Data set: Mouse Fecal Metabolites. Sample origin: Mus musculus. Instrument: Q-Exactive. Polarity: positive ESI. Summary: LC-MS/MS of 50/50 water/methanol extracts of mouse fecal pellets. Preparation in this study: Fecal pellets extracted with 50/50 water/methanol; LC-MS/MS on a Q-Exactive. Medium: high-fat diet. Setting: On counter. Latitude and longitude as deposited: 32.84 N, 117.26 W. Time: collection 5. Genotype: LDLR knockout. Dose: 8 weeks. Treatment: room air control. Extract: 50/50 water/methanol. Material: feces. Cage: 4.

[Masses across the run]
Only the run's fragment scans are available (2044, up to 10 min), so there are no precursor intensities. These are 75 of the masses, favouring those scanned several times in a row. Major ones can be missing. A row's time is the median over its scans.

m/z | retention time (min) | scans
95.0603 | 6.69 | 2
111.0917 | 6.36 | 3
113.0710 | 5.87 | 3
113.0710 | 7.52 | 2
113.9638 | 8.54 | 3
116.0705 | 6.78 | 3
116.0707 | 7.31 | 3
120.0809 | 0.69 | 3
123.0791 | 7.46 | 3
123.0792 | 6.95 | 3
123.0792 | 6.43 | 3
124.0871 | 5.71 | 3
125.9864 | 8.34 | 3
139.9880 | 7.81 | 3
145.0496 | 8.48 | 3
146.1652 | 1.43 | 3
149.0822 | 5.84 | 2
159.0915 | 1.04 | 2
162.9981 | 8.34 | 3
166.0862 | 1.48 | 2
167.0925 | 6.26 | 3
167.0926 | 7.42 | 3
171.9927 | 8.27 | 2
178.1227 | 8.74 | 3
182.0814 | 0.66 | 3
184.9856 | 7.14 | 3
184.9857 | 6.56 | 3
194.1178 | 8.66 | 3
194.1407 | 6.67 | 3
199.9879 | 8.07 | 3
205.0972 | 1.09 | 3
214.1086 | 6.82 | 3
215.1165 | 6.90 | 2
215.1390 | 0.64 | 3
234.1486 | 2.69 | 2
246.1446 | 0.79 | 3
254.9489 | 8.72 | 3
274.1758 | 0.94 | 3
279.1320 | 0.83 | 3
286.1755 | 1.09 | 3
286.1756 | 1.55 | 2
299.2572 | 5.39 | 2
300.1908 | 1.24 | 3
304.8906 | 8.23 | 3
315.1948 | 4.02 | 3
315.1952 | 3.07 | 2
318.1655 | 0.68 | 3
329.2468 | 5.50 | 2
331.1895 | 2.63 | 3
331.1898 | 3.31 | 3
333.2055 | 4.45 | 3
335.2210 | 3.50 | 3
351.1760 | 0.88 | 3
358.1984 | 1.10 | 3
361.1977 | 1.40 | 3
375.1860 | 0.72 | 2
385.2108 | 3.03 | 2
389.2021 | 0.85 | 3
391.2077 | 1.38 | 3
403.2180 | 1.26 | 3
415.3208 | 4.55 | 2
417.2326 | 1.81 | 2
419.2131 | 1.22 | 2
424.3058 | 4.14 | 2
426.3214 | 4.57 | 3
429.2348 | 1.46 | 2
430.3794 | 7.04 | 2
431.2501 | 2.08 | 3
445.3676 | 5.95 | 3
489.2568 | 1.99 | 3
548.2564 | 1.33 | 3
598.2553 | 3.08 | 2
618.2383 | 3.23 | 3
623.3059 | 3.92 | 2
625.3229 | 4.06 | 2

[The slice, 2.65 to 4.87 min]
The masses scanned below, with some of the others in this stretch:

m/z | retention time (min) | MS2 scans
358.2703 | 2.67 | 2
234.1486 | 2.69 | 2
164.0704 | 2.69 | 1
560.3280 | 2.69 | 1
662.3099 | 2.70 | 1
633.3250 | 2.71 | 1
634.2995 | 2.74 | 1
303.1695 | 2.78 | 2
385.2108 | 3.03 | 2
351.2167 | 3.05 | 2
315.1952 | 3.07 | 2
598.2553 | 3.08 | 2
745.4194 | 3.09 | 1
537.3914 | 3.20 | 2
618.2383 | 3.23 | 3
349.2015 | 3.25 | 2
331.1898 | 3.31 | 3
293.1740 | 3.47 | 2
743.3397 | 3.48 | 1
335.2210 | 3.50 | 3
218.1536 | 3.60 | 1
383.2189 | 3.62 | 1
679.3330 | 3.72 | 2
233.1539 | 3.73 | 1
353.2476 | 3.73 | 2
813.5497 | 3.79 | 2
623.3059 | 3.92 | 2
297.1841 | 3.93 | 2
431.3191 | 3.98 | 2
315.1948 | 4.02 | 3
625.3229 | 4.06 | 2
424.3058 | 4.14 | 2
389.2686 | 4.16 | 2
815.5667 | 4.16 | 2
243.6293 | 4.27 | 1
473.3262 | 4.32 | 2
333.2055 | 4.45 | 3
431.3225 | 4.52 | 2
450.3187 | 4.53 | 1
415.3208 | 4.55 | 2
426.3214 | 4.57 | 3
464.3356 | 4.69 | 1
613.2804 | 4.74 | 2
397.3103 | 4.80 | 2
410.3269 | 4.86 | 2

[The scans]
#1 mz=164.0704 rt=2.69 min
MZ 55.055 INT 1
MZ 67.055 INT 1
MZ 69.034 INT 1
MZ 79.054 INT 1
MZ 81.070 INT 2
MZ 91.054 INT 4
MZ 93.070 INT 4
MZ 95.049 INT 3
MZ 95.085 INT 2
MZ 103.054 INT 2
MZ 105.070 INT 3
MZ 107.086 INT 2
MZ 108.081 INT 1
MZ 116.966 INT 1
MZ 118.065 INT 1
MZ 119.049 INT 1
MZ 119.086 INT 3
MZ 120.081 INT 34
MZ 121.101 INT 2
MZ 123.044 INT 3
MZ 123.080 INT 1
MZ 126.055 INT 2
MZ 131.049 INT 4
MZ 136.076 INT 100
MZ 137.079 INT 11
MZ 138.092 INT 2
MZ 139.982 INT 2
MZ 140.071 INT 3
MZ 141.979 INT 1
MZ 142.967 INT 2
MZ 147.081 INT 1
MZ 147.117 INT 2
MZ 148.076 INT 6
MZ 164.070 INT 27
Tentatively Tyrosine, NC(Cc1ccc(O)cc1)C(=O)O or a related isomer (C9H11NO3, [M+H-H2O]+).
Assigned peaks: m/z 91.054 C7H7+ loss of C2H3NO2; m/z 120.081 C8H10N+ loss of CO2; m/z 136.076 C8H10NO+ loss of CO; m/z 164.070 precursor
Candidates for C9H11NO3 [M+H-H2O]+, with the chance of each: Tyrosine, NC(Cc1ccc(O)cc1)C(=O)O, p=0.07; 3-Hydroxyphenylalanine, NC(Cc1cccc(O)c1)C(=O)O, p=0.03; not listed, p=0.90

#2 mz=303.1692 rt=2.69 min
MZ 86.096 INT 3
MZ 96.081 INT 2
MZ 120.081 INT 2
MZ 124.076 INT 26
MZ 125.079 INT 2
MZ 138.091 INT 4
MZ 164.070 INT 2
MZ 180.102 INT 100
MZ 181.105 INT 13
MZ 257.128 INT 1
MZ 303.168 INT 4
Best ion formula, uncertain: C17H23N2O3+.
Assigned peaks: m/z 124.076 C7H10NO+; m/z 180.102 C10H14NO2+; m/z 303.168 precursor

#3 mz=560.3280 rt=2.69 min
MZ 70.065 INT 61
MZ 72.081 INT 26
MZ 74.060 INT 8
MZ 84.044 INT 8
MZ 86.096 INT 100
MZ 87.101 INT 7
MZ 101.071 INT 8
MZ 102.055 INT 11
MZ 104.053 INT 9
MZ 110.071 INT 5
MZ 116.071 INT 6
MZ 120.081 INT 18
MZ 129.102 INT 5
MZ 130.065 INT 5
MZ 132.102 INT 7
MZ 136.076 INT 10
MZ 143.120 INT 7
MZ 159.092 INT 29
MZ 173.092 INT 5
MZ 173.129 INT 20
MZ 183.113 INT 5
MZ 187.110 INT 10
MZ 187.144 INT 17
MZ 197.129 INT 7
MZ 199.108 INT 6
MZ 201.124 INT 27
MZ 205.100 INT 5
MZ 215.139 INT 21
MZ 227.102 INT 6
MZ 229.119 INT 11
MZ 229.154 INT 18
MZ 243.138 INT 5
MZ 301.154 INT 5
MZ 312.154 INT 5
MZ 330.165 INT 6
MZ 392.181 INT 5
Fragments with one fitting formula: 159.092 C10H11N2+, 130.065 C9H8N+, 120.081 C8H10N+, 116.071 C5H10NO2+, 102.055 C4H8NO2+, 101.071 C4H9N2O+, 86.096 C5H12N+, 84.044 C4H6NO+, 74.060 C3H8NO+, 72.081 C4H10N+, 70.065 C4H8N+. Possible markers: 159.092 (tryptophan immonium), 120.081 (phenylalanine immonium), 86.096 (leucine or isoleucine immonium).

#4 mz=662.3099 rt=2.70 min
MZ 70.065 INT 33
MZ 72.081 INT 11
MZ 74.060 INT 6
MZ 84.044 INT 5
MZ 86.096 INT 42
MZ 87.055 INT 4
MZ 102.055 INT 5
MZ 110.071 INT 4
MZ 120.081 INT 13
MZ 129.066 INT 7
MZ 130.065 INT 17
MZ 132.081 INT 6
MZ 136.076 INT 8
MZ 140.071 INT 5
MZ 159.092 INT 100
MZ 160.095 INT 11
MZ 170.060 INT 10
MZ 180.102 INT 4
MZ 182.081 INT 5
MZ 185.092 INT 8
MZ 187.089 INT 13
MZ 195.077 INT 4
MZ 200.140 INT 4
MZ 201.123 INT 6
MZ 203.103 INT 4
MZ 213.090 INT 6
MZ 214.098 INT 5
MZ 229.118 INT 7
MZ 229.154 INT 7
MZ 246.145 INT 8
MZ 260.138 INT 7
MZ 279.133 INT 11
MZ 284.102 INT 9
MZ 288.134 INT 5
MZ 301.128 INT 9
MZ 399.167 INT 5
Fragments with one fitting formula: 159.092 C10H11N2+, 132.081 C9H10N+, 130.065 C9H8N+, 120.081 C8H10N+, 86.096 C5H12N+, 84.044 C4H6NO+, 74.060 C3H8NO+, 72.081 C4H10N+, 70.065 C4H8N+. Possible markers: 159.092 (tryptophan immonium), 130.065 (indole methylene), 86.096 (leucine or isoleucine immonium).

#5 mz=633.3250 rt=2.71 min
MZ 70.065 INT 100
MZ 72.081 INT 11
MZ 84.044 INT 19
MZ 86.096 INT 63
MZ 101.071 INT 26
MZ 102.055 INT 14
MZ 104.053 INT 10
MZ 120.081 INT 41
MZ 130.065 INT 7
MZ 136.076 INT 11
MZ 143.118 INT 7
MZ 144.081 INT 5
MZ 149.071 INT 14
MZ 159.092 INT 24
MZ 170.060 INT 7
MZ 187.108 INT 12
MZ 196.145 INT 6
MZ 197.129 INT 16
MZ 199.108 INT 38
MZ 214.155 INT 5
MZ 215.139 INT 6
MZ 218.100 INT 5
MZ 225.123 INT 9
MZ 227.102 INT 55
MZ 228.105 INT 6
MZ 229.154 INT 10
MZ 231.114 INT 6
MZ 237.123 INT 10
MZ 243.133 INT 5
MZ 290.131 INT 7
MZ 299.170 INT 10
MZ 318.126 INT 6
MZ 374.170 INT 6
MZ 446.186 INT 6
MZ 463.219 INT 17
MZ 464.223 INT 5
Likely formula C30H44N6O9 ([M+H]+, ion C30H45N6O9+). Class: Polypeptides.
Assigned peaks: m/z 70.065 C4H8N+; m/z 72.081 C4H10N+; m/z 84.044 C4H6NO+; m/z 86.096 C5H12N+; m/z 101.071 C4H9N2O+; m/z 102.055 C4H8NO2+; m/z 120.081 C8H10N+; m/z 130.065 C9H8N+; m/z 136.076 C8H10NO+; m/z 143.118 C7H15N2O+; m/z 144.081 C10H10N+; m/z 149.071 C8H9N2O+; m/z 159.092 C10H11N2+; m/z 170.060 C11H8NO+; m/z 187.108 C8H15N2O3+; m/z 196.145 C10H18N3O+; m/z 197.129 C10H17N2O2+; m/z 199.108 C9H15N2O3+; m/z 214.155 C10H20N3O2+; m/z 215.139 C10H19N2O3+; m/z 225.123 C11H17N2O3+; m/z 229.154 C11H21N2O3+; m/z 231.114 C13H15N2O2+; m/z 237.123 C12H17N2O3+; m/z 290.131 C6H20N5O8+; m/z 374.170 C19H24N3O5+; m/z 446.186 C17H28N5O9+; m/z 463.219 C22H31N4O7+

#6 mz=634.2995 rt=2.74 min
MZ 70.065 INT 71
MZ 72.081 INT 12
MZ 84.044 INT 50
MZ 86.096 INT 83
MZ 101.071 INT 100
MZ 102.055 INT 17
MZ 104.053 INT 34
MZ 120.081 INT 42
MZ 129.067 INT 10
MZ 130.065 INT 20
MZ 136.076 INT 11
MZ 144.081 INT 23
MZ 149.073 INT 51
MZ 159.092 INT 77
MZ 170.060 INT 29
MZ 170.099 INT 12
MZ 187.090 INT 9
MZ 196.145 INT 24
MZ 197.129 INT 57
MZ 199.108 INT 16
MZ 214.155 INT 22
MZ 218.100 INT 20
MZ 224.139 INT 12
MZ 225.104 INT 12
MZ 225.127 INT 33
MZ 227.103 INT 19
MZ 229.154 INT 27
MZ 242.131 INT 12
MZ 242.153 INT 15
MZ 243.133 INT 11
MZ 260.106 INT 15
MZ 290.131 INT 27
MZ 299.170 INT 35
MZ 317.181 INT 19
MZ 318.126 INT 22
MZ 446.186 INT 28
Fragments with one fitting formula: 159.092 C10H11N2+, 144.081 C10H10N+, 130.065 C9H8N+, 120.081 C8H10N+, 102.055 C4H8NO2+, 101.071 C4H9N2O+, 86.096 C5H12N+, 84.044 C4H6NO+, 72.081 C4H10N+, 70.065 C4H8N+. Possible markers: 159.092 (tryptophan immonium), 130.065 (indole methylene), 120.081 (phenylalanine immonium).

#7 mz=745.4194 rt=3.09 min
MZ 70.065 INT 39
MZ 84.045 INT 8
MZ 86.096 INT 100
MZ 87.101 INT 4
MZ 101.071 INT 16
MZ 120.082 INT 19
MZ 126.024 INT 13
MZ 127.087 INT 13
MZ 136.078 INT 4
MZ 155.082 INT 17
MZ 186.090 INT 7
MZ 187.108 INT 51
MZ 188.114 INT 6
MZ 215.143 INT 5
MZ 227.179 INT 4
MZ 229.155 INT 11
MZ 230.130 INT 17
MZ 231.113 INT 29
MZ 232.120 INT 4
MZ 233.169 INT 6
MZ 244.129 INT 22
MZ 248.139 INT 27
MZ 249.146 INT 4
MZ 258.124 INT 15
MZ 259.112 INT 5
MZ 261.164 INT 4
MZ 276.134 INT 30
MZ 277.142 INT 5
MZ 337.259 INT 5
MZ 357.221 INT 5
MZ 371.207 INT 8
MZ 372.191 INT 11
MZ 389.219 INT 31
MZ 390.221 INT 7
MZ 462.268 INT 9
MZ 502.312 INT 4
Best ion formula, uncertain: C36H57N8O9+.
Assigned peaks: m/z 70.065 C4H8N+; m/z 84.045 C4H6NO+; m/z 86.096 C5H12N+; m/z 101.071 C4H9N2O+; m/z 127.087 C6H11N2O+; m/z 155.082 C7H11N2O2+; m/z 187.108 C8H15N2O3+; m/z 215.143 C15H19O+; m/z 227.179 C17H23+; m/z 229.155 C11H21N2O3+; m/z 231.113 C13H15N2O2+; m/z 248.139 C13H18N3O2+; m/z 258.124 C14H16N3O2+; m/z 261.164 C20H21+; m/z 276.134 C14H18N3O3+

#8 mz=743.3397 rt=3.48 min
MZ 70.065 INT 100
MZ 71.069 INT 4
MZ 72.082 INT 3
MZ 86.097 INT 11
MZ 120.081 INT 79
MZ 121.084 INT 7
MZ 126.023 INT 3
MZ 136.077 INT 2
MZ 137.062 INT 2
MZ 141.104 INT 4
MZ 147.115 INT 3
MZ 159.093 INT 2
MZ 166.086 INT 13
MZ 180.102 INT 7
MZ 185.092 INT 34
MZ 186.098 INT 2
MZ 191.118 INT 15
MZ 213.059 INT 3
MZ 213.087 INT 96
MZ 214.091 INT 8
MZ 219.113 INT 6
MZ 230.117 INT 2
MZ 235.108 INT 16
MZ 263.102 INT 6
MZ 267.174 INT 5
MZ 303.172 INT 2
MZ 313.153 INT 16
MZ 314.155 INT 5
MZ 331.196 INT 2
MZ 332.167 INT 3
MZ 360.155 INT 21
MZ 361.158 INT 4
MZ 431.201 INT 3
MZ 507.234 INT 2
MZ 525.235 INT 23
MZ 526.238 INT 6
Fragments with one fitting formula: 120.081 C8H10N+, 86.097 C5H12N+, 70.065 C4H8N+. Possible markers: 120.081 (phenylalanine immonium), 70.065 (proline immonium).

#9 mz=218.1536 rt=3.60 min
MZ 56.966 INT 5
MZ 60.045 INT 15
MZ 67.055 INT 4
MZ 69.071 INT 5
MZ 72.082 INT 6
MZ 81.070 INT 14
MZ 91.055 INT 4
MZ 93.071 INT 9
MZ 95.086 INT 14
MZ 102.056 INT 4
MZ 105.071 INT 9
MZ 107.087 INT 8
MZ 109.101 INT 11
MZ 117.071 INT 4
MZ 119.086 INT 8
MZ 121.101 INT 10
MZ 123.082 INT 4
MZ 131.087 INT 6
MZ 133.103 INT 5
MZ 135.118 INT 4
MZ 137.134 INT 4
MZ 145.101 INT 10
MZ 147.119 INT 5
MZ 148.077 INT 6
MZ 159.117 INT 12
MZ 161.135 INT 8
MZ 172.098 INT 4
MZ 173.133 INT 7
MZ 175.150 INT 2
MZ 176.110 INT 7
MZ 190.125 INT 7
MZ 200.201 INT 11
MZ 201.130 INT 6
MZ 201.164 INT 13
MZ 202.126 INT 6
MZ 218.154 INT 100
Best ion formula, uncertain: C14H20NO+.
Assigned peaks: m/z 60.045 C2H6NO+; m/z 67.055 C5H7+; m/z 69.071 C5H9+; m/z 72.082 C4H10N+; m/z 81.070 C6H9+; m/z 91.055 C7H7+; m/z 93.071 C7H9+; m/z 95.086 C7H11+; m/z 105.071 C8H9+; m/z 107.087 C8H11+; m/z 109.101 C8H13+; m/z 119.086 C9H11+ loss of C5H9NO; m/z 121.101 C9H13+ loss of C5H7NO; m/z 123.082 C8H11O+ loss of C6H9N; m/z 135.118 C10H15+ loss of C4H5NO; m/z 145.101 C11H13+ loss of C3H7NO; m/z 159.117 C12H15+ loss of C2H5NO; m/z 173.133 C13H17+ loss of CH3NO; m/z 218.154 precursor

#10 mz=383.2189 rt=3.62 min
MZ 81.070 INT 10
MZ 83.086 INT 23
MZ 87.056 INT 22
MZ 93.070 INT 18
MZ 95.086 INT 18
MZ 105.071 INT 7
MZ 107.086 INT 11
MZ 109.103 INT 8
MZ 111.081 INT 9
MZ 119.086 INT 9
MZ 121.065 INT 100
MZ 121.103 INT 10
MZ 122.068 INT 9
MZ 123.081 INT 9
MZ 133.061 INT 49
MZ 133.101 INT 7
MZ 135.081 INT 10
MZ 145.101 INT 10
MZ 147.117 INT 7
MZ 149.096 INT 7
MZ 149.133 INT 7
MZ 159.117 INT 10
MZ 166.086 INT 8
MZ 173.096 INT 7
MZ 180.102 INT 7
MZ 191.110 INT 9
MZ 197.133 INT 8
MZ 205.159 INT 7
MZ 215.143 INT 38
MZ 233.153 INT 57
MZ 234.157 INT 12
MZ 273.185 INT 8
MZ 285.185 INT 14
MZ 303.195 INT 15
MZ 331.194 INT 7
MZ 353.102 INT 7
Best ion formula, uncertain: C22H32NaO4+.
Assigned peaks: m/z 81.070 C6H9+; m/z 83.086 C6H11+; m/z 93.070 C7H9+; m/z 95.086 C7H11+; m/z 105.071 C8H9+; m/z 107.086 C8H11+; m/z 111.081 C7H11O+; m/z 119.086 C9H11+; m/z 121.065 C8H9O+; m/z 123.081 C8H11O+; m/z 133.101 C10H13+; m/z 135.081 C9H11O+; m/z 145.101 C11H13+; m/z 147.117 C11H15+; m/z 149.096 C10H13O+; m/z 149.133 C11H17+; m/z 159.117 C12H15+; m/z 173.096 C12H13O+; m/z 197.133 C15H17+; m/z 205.159 C14H21O+; m/z 215.143 C15H19O+; m/z 233.153 C15H21O2+; m/z 273.185 C18H25O2+; m/z 285.185 C19H25O2+ loss of C3H7NaO2

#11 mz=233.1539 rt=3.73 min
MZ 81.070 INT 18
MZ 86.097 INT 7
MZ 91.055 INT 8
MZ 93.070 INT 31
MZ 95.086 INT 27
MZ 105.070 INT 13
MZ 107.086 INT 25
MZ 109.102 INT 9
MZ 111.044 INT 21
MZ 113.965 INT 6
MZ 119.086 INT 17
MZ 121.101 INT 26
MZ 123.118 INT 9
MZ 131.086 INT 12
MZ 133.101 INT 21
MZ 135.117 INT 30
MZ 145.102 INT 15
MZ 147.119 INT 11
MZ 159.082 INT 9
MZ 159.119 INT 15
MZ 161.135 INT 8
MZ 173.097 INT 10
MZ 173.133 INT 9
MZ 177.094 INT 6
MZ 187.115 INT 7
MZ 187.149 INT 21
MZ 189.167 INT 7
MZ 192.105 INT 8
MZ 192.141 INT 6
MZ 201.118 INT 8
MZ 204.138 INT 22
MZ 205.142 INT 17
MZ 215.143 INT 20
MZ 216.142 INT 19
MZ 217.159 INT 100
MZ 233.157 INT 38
Ion formula C15H21O2+; adduct and structure open.
Assigned peaks: m/z 81.070 C6H9+; m/z 91.055 C7H7+; m/z 93.070 C7H9+; m/z 95.086 C7H11+; m/z 105.070 C8H9+; m/z 107.086 C8H11+; m/z 109.102 C8H13+; m/z 111.044 C6H7O2+; m/z 119.086 C9H11+; m/z 121.101 C9H13+; m/z 131.086 C10H11+; m/z 133.101 C10H13+; m/z 135.117 C10H15+ loss of C5H6O2; m/z 145.102 C11H13+ loss of C4H8O2; m/z 173.097 C12H13O+ loss of C3H8O; m/z 173.133 C13H17+ loss of C2H4O2; m/z 187.149 C14H19+ loss of CH2O2; m/z 215.143 C15H19O+ loss of H2O

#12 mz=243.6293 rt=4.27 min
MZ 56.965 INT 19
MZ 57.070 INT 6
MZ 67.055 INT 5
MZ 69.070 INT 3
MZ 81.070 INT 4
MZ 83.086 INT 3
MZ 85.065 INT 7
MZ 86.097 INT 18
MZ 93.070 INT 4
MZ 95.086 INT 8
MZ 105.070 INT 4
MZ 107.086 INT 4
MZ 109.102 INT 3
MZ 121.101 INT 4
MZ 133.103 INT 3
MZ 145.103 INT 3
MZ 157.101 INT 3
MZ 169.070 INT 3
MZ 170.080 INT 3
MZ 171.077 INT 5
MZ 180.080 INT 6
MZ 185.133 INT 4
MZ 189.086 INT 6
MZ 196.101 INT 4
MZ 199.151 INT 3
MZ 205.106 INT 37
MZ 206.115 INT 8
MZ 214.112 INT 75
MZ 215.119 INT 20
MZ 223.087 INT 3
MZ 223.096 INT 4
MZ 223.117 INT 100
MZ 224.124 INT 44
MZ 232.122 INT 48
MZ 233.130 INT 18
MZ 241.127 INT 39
No annotation.

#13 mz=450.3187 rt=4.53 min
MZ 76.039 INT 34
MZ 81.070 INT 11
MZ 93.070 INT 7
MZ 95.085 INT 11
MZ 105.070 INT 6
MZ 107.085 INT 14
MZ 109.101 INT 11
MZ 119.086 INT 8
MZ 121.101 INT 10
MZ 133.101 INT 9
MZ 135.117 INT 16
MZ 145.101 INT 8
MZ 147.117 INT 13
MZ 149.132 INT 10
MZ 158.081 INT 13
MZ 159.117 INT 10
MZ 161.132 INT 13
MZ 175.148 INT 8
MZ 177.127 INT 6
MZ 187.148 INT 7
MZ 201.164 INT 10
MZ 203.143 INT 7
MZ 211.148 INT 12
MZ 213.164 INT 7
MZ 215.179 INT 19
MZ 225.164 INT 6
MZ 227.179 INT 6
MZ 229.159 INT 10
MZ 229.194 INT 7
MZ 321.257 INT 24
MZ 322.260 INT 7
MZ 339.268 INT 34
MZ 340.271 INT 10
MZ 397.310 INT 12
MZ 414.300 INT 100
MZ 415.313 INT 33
[M+H]+ of Glycoursodeoxycholic acid (C26H43NO5); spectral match. CC(CCC(=O)NCC(=O)O)C1CCC2C3C(O)CC4CC(O)CCC4(C)C3CCC12C Ambiguous: glycodeoxycholic acid (CC(CCC(=O)NCC(=O)O)C1CCC2C3CCC4CC(O)CCC4(C)C3CC(O)C12C) fits too.
Assigned peaks: m/z 76.039 C2H6NO2+; m/z 81.070 C6H9+; m/z 93.070 C7H9+; m/z 95.085 C7H11+; m/z 105.070 C8H9+; m/z 107.085 C8H11+; m/z 109.101 C8H13+; m/z 119.086 C9H11+; m/z 121.101 C9H13+; m/z 133.101 C10H13+; m/z 135.117 C10H15+; m/z 145.101 C11H13+; m/z 147.117 C11H15+; m/z 149.132 C11H17+; m/z 158.081 C7H12NO3+; m/z 159.117 C12H15+; m/z 161.132 C12H17+; m/z 175.148 C13H19+; m/z 177.127 C12H17O+; m/z 187.148 C14H19+; m/z 201.164 C15H21+; m/z 203.143 C14H19O+; m/z 211.148 C16H19+; m/z 213.164 C16H21+; m/z 215.179 C16H23+; m/z 225.164 C17H21+; m/z 227.179 C17H23+; m/z 229.159 C16H21O+; m/z 321.257 C24H33+; m/z 339.268 C24H35O+; m/z 414.300 C26H40NO3+ loss of 2 H2O

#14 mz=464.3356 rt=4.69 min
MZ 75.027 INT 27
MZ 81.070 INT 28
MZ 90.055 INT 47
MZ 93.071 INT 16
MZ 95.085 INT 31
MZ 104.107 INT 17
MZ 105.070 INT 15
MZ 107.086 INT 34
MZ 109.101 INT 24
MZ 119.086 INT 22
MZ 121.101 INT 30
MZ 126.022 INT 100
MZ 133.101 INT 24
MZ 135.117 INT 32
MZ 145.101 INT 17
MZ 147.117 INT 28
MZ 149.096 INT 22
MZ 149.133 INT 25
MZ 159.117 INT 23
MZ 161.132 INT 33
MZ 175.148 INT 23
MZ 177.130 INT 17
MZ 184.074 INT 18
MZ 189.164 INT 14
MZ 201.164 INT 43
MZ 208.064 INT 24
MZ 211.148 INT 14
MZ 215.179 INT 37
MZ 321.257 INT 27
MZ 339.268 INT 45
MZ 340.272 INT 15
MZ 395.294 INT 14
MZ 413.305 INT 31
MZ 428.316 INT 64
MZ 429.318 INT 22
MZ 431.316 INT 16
Ion formula C27H46NO5+; adduct and structure open. Class: Steroids and steroid derivatives.
Assigned peaks: m/z 81.070 C6H9+; m/z 90.055 C3H8NO2+; m/z 93.071 C7H9+; m/z 95.085 C7H11+; m/z 104.107 C5H14NO+; m/z 105.070 C8H9+; m/z 107.086 C8H11+; m/z 109.101 C8H13+; m/z 119.086 C9H11+; m/z 121.101 C9H13+; m/z 133.101 C10H13+; m/z 135.117 C10H15+; m/z 145.101 C11H13+; m/z 147.117 C11H15+; m/z 149.096 C10H13O+; m/z 149.133 C11H17+; m/z 159.117 C12H15+; m/z 161.132 C12H17+; m/z 175.148 C13H19+; m/z 189.164 C14H21+; m/z 201.164 C15H21+; m/z 211.148 C16H19+; m/z 215.179 C16H23+; m/z 321.257 C24H33+; m/z 339.268 C24H35O+; m/z 428.316 C27H42NO3+ loss of 2 H2O

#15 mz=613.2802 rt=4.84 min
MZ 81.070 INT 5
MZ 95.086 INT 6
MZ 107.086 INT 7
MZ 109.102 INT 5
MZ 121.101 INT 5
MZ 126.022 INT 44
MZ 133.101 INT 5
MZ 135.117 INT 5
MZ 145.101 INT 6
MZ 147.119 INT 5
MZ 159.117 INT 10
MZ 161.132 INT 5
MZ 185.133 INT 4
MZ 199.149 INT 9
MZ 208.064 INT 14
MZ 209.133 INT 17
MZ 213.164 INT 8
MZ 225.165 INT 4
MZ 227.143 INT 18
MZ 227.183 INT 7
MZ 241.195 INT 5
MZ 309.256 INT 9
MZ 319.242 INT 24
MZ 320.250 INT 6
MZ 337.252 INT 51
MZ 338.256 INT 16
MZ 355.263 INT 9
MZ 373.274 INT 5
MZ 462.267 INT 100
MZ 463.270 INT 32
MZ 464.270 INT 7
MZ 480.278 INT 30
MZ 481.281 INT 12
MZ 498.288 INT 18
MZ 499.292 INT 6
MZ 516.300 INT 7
Tentatively 3-Sulfocholyltaurine, CC(CCC(=O)NCCS(=O)(=O)O)C1CCC2C3C(O)CC4CC(OS(=O)(=O)O)CCC4(C)C3CC(O)C12C or a related isomer (C26H45NO10S2, [M+NH4]+).
Assigned peaks: m/z 81.070 C6H9+; m/z 95.086 C7H11+; m/z 107.086 C8H11+; m/z 109.102 C8H13+; m/z 121.101 C9H13+; m/z 126.022 C2H8NO3S+; m/z 133.101 C10H13+; m/z 135.117 C10H15+; m/z 145.101 C11H13+; m/z 159.117 C12H15+; m/z 161.132 C12H17+; m/z 185.133 C14H17+; m/z 199.149 C15H19+; m/z 208.064 C7H14NO4S+; m/z 213.164 C16H21+; m/z 225.165 C17H21+; m/z 227.143 C16H19O+; m/z 227.183 C14H27S+; m/z 241.195 C18H25+; m/z 309.256 C23H33+; m/z 355.263 C24H35O2+; m/z 516.300 C26H46NO7S+ loss of H3NO3S
Candidates for C26H45NO10S2 [M+NH4]+, with the chance of each: 3-Sulfocholyltaurine, CC(CCC(=O)NCCS(=O)(=O)O)C1CCC2C3C(O)CC4CC(OS(=O)(=O)O)CCC4(C)C3CC(O)C12C, p=0.28; CC(CCC(=O)NCCS(=O)(=O)O)C1CCC2C3C(OS(=O)(=O)O)CC4CC(O)CCC4(C)C3CC(O)C12C, p=0.14; CC(CCC(=O)NCCS(=O)(=O)O)C1CCC2C3C(O)CC4CC(O)CCC4(C)C3CC(OS(=O)(=O)O)C12C (in silico), p=0.03; not listed, p=0.55

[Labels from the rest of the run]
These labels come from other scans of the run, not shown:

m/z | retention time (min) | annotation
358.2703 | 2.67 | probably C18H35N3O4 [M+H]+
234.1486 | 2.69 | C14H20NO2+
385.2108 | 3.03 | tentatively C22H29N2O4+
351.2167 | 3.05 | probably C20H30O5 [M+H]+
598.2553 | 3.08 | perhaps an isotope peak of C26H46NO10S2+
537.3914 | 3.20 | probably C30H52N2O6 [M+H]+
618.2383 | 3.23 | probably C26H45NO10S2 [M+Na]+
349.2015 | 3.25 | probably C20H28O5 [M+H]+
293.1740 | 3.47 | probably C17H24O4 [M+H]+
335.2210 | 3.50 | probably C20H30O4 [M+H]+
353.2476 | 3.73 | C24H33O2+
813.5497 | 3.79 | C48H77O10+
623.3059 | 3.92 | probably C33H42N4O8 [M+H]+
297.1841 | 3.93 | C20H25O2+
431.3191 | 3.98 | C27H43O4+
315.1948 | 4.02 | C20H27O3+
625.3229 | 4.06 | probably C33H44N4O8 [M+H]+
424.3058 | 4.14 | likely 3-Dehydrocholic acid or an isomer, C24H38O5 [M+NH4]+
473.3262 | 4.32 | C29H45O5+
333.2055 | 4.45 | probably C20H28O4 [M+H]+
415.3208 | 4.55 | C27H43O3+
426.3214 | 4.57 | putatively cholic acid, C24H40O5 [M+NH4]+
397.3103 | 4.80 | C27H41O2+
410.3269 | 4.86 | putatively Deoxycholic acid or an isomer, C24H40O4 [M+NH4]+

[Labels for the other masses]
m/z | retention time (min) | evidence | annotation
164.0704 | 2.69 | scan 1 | tentatively Tyrosine or an isomer, C9H11NO3 [M+H-H2O]+
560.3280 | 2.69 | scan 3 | not assigned
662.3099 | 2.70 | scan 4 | not assigned
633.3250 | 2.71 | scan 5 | probably C30H44N6O9 [M+H]+
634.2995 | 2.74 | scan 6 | not assigned
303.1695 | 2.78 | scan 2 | tentatively C17H23N2O3+
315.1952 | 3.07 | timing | probably [M+H-2H2O]+ of the molecule that gives 351.2167 (C20H30O5)
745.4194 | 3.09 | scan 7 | tentatively C36H57N8O9+
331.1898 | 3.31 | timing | probably [M+H-H2O]+ of the molecule that gives 349.2015 (C20H28O5)
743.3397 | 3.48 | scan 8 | not assigned
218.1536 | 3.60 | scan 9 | tentatively C14H20NO+
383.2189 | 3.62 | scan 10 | tentatively C22H32NaO4+
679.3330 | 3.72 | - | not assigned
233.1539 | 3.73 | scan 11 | C15H21O2+
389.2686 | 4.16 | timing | probably [M+H-H2O]+ of the molecule that gives 424.3058 (likely 3-Dehydrocholic acid or an isomer)
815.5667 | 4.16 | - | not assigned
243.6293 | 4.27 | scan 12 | not assigned
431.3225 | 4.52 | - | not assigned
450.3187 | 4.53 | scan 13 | putatively Glycoursodeoxycholic acid or an isomer, C26H43NO5 [M+H]+
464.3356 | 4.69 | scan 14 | C27H46NO5+
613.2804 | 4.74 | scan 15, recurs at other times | tentatively 3-Sulfocholyltaurine or an isomer, C26H45NO10S2 [M+NH4]+ (perhaps background, or a peak's tail)

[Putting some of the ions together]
- At 3.05 min, 2 masses probably come from one molecule, C20H30O5: 351.2167 [M+H]+ and 315.1952 [M+H-2H2O]+.
- At 3.25 min, 2 masses probably come from one molecule, C20H28O5: 349.2015 [M+H]+ and 331.1898 [M+H-H2O]+.
- At 4.14 min, 2 masses probably come from one molecule, likely 3-Dehydrocholic acid or an isomer (C24H38O5): 424.3058 [M+NH4]+ and 389.2686 [M+H-H2O]+.